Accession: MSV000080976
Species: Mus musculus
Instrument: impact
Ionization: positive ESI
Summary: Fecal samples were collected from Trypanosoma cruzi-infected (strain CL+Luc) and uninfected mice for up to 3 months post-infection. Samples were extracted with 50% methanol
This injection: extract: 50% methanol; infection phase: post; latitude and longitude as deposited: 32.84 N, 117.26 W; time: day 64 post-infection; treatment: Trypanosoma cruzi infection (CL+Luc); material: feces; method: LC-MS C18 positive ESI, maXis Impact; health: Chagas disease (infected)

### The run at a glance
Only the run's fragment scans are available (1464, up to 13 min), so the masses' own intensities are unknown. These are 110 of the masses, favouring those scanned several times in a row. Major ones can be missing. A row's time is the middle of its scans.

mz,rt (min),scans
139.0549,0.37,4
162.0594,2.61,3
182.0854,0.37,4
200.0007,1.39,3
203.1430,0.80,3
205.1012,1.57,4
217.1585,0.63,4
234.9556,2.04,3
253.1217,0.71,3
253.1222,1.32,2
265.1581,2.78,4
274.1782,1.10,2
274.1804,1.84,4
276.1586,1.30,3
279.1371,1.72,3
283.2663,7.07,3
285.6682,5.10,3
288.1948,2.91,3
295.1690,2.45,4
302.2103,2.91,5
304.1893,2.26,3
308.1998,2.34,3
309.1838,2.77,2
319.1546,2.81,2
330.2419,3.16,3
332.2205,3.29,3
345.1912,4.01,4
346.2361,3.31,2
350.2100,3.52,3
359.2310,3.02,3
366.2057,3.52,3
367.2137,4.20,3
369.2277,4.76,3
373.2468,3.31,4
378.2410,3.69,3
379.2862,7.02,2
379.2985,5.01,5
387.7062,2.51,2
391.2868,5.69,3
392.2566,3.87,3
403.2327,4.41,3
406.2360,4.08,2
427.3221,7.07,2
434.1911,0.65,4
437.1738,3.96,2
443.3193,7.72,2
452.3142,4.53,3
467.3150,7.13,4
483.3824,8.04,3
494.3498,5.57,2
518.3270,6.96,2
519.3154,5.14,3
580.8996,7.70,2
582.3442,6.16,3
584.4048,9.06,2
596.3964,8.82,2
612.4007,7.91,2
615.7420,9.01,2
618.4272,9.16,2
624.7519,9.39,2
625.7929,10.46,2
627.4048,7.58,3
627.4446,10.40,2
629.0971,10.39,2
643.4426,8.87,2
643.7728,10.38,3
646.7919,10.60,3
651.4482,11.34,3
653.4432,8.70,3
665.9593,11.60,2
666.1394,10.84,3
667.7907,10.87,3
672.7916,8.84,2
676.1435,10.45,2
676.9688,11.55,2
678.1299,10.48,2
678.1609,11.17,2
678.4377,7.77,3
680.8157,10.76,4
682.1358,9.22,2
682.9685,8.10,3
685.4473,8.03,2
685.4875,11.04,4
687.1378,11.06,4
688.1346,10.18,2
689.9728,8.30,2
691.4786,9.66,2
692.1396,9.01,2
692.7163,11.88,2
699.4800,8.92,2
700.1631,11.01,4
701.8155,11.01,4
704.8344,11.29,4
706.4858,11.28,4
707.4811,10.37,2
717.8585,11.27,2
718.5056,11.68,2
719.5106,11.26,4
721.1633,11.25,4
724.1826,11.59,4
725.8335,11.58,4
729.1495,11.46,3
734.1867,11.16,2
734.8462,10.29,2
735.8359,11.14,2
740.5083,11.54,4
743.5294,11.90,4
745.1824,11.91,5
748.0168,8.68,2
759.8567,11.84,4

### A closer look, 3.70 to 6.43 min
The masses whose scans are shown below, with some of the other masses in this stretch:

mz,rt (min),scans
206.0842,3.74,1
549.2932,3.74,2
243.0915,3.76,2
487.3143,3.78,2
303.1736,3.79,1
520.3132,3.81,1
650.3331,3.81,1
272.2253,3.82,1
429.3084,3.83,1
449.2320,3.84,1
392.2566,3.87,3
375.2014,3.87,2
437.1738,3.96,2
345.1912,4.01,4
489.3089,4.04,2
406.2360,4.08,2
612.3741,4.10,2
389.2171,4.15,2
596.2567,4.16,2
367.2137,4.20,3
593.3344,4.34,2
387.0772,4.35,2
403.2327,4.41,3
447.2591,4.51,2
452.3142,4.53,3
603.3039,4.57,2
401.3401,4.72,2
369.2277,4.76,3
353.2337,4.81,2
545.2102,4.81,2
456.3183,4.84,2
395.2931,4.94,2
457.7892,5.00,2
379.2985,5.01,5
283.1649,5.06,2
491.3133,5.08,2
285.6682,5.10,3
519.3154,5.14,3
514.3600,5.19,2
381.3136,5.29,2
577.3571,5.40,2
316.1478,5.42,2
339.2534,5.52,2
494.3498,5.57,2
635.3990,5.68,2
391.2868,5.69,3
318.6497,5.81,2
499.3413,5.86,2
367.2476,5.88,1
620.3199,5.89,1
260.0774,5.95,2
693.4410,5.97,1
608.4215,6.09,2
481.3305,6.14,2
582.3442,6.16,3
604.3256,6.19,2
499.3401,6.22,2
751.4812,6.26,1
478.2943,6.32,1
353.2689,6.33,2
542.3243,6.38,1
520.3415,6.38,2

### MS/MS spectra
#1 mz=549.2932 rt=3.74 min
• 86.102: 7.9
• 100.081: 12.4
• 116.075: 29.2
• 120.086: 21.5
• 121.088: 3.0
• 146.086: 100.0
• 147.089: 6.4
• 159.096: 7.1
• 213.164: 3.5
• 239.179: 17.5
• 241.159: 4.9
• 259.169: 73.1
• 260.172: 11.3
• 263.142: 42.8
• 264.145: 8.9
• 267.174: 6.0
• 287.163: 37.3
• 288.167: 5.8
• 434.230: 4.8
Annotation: Best ion formula, uncertain: C27H41N4O8+.
Annotated peaks: 239.179 C18H23+; 241.159 C17H21O+; 434.230 C22H32N3O6+ (C5H9NO2 lost)

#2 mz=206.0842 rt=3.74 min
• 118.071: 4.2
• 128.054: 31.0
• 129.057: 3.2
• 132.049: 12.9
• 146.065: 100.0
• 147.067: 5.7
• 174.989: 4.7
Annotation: Best ion formula, uncertain: C11H12NO3+. Some main peaks are unassigned, so the spectrum may be mixed.

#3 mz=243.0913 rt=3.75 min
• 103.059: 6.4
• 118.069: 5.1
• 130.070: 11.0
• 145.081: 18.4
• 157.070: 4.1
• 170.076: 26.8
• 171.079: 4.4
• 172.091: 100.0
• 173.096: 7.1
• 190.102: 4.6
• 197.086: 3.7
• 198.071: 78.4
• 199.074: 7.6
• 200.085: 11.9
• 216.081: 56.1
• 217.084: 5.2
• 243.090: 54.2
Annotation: Ion formula C12H11N4O2+; adduct and structure open. This scan alone may not settle the call. Some main peaks are unassigned, so the spectrum may be mixed.

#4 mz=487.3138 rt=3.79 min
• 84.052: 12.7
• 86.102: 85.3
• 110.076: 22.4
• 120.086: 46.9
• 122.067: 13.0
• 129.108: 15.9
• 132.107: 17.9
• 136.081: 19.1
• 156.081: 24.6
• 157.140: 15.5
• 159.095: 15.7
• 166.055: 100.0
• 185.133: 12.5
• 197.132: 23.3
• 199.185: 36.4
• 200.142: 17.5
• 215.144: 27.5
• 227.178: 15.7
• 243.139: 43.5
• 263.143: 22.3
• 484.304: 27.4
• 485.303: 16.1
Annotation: Best ion formula, uncertain: C23H43N4O7+. This scan alone may not settle the call.

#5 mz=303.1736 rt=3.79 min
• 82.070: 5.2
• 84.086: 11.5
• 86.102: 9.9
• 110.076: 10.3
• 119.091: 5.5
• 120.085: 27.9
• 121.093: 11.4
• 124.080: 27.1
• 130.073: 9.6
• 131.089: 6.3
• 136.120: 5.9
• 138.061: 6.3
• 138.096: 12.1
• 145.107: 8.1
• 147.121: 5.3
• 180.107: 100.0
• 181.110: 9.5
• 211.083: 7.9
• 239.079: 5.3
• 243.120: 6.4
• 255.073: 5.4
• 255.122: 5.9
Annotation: Best ion formula, uncertain: C17H23N2O3+. This scan alone may not settle the call. Some main peaks are unassigned, so the spectrum may be mixed.

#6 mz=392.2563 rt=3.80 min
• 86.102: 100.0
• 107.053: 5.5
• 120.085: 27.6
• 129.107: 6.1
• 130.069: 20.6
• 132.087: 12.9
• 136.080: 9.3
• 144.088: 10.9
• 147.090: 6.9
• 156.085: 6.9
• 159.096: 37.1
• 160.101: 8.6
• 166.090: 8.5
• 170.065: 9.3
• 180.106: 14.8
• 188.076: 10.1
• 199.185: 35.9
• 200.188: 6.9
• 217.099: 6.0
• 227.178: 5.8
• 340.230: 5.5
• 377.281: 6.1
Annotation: C21H34N3O4+; most likely C21H33N3O4 as [M+H]+. No structure assigned. Some main peaks are unassigned, so the spectrum may be mixed.

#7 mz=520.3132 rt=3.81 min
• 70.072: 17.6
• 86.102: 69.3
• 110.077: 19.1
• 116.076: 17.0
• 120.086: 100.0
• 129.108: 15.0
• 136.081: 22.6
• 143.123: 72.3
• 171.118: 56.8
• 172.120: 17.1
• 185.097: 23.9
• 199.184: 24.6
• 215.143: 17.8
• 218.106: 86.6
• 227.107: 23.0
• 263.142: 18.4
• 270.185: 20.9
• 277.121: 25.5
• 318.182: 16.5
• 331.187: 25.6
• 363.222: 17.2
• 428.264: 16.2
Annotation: No confident match or formula.

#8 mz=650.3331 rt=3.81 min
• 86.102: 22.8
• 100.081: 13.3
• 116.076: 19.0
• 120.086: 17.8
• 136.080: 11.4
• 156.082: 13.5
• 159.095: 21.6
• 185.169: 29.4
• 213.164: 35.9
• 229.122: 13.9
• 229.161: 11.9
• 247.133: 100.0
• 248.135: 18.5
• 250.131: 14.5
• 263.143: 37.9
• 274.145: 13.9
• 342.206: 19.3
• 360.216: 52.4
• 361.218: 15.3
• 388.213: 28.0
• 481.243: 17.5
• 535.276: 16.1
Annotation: Candidate ion formulas, none certain: C30H53NO12P+, score 0.15.

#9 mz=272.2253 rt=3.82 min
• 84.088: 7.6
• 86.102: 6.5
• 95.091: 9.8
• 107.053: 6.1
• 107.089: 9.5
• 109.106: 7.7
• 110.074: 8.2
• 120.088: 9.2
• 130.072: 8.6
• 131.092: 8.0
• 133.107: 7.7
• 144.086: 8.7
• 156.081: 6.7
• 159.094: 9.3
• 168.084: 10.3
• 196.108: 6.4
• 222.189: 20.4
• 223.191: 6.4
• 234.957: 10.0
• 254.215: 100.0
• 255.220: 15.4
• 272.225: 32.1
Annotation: Best ion formula, uncertain: C15H30NO3+. This scan alone may not settle the call.

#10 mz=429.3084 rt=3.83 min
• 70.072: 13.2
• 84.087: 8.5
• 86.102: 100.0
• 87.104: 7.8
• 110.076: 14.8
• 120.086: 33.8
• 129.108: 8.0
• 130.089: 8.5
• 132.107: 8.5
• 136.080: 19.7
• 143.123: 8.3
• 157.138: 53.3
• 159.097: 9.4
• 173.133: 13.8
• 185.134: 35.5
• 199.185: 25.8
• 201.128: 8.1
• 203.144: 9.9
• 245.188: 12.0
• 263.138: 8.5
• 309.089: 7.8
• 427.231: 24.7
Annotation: C21H41N4O5+; most likely C21H40N4O5 as [M+H]+. No structure assigned. Some main peaks are unassigned, so the spectrum may be mixed.

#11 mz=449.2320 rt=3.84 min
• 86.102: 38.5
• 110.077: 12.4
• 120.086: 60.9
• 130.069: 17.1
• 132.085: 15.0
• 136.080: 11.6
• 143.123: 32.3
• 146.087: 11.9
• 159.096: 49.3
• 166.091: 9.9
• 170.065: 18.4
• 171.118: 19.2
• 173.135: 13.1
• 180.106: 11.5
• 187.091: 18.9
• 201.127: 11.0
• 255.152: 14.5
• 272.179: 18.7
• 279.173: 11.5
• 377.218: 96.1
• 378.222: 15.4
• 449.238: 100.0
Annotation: No confident match or formula.

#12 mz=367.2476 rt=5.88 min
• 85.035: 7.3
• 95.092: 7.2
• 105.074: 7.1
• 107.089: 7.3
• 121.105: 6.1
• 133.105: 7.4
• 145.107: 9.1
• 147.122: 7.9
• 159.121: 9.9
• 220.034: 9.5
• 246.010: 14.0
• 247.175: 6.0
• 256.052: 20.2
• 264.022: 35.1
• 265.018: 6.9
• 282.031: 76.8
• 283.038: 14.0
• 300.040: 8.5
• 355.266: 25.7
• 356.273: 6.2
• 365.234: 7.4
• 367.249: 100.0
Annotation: Best ion formula, uncertain: C21H35O5+. This scan alone may not settle the call. Some main peaks are unassigned, so the spectrum may be mixed.

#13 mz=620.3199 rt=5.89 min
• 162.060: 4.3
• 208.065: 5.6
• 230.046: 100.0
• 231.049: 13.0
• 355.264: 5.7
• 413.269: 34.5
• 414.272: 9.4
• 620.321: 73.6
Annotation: Candidate ion formulas, none certain: C29H51NO11P+, score 0.12.

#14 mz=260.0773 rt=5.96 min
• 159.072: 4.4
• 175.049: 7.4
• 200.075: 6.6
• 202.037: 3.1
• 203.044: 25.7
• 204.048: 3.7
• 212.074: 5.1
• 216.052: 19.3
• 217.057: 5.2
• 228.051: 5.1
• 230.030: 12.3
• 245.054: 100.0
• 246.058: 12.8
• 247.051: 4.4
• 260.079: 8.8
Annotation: C14H14NO2S+; most likely C14H13NO2S as [M+H]+. No structure assigned.
Annotated peaks: 230.030 C12H8NO2S+ (C2H6 lost)

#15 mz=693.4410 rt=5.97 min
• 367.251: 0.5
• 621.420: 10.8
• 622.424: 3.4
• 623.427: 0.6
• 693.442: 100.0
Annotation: Best ion formula, uncertain: C33H66NaO13+. Another ion of the same compound would help confirm this.

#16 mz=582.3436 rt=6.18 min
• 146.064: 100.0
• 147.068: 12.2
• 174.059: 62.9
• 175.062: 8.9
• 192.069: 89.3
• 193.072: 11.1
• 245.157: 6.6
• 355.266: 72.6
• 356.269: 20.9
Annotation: Ion formula C34H48NO7+; adduct and structure open. This scan alone may not settle the call.

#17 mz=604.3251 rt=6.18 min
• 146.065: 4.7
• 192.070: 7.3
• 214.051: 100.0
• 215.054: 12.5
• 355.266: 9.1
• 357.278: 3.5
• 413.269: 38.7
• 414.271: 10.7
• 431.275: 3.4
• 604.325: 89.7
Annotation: Best ion formula, uncertain: C34H47NNaO7+.
Candidates for C34H47NO7 [M+Na]+, with the chance of each: CC(CCC(=O)O)C1CCC2C3C(O)CC4CC(OC(=O)CC5C(=O)Nc6ccccc65)CCC4(C)C3CC(O)C12C (in silico) 23%; none of these 77%
Annotated peaks: 214.051 C12H8NO3+; 604.325 precursor

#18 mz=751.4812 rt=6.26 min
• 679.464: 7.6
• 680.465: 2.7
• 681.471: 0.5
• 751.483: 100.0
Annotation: Best ion formula, uncertain: C36H72NaO14+. Another ion of the same compound would help confirm this.

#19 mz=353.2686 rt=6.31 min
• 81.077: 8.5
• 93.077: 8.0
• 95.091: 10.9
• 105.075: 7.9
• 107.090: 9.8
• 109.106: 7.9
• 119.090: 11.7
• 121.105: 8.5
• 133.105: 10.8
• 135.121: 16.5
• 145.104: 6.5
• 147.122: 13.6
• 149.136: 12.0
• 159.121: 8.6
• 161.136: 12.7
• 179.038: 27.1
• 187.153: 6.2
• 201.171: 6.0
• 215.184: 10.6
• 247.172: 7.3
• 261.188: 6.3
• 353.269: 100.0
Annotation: Best ion formula, uncertain: C21H37O4+. This scan alone may not settle the call. Some main peaks are unassigned, so the spectrum may be mixed.

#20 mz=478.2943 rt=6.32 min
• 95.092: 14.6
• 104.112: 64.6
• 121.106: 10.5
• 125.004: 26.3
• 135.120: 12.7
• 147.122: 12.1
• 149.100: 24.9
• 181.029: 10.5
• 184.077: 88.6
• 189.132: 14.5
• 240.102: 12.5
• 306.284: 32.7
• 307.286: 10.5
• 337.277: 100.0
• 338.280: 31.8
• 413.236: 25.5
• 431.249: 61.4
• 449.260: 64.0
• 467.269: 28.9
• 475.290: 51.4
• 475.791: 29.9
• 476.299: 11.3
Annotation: Best ion formula, uncertain: C23H45NO7P+. Class: Glycerophospholipids.
Annotated peaks: 184.077 C12H10NO+; 337.277 C21H37O3+ (C2H8NO4P lost)

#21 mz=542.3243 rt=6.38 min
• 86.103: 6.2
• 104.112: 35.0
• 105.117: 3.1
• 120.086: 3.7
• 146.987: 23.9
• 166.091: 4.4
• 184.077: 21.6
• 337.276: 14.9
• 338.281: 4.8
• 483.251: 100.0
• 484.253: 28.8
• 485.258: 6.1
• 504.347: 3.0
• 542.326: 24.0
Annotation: C26H50NNaO7P+; most likely C26H50NO7P as [M+Na]+. No structure assigned. Class: Glycerophospholipids.
Annotated peaks: 184.077 C12H10NO+; 483.251 C23H41NaO7P+ (C3H9N lost); 542.326 precursor

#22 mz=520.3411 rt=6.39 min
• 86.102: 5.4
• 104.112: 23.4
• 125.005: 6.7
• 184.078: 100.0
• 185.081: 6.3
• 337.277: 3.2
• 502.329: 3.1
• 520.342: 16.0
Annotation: Comes out with scan 21, and together they fit one molecule, C26H50NO7P, as [M+Na]+ there and [M+H]+ here. That would make the ion C26H51NO7P+.
Annotated peaks: 184.078 C12H10NO+; 520.342 precursor

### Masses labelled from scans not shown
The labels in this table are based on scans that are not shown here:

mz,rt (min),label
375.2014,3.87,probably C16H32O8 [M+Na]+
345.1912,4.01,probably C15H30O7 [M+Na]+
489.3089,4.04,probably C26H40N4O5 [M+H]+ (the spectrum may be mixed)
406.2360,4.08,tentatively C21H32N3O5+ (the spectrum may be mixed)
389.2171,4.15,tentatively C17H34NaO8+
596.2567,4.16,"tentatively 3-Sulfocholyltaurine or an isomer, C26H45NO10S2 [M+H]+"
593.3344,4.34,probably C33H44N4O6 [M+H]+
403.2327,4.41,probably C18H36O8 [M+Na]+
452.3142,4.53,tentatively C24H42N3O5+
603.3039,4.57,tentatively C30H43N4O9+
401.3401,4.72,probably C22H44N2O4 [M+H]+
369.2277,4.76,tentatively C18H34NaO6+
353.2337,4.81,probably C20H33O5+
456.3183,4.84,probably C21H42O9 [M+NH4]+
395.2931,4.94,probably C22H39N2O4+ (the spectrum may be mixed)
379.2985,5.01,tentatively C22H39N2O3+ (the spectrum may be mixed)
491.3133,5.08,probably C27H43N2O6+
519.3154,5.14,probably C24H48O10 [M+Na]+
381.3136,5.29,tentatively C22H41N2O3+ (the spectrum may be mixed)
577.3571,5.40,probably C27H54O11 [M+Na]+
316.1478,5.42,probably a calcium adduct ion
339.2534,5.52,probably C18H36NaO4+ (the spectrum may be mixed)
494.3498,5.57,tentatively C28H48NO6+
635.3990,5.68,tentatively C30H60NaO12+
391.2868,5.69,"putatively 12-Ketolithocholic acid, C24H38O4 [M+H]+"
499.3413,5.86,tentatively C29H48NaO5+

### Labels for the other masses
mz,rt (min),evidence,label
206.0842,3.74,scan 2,tentatively C11H12NO3+ (the spectrum may be mixed)
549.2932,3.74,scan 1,tentatively C27H41N4O8+
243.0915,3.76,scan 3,probably C12H11N4O2+ (the spectrum may be mixed)
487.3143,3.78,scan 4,tentatively C23H43N4O7+
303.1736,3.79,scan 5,tentatively C17H23N2O3+ (the spectrum may be mixed)
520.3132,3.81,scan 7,unknown
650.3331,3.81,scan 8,unknown
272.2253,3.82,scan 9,tentatively C15H30NO3+
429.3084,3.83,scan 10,probably C21H40N4O5 [M+H]+ (the spectrum may be mixed)
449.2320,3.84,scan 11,unknown
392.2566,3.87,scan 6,probably C21H33N3O4 [M+H]+ (the spectrum may be mixed)
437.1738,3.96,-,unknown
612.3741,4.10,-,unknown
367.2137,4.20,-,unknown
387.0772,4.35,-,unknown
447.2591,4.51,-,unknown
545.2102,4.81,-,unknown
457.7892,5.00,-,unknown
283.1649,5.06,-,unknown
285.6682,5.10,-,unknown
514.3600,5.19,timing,probably [M+NH4]+ of the molecule that gives 519.3154 (C24H48O10)
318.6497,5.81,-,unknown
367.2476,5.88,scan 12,tentatively C21H35O5+ (the spectrum may be mixed)
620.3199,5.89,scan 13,unknown
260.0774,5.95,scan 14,probably C14H13NO2S [M+H]+
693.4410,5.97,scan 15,tentatively C33H66NaO13+
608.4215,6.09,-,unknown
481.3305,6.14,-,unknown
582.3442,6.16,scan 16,probably C34H48NO7+
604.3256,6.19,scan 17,tentatively C34H47NNaO7+
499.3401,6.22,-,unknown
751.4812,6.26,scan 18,tentatively C36H72NaO14+
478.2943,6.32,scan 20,tentatively C23H45NO7P+
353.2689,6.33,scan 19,tentatively C21H37O4+ (the spectrum may be mixed)
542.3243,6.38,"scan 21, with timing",probably [M+Na]+ of the molecule that gives 520.3415 (C26H50NO7P)
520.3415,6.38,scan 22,probably C26H50NO7P [M+H]+

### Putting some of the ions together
- At 5.14 min, 2 masses probably come from one molecule, C24H48O10: 519.3154 [M+Na]+ and 514.3600 [M+NH4]+.
- At 6.38 min, 2 masses probably come from one molecule, C26H50NO7P: 520.3415 [M+H]+ and 542.3243 [M+Na]+.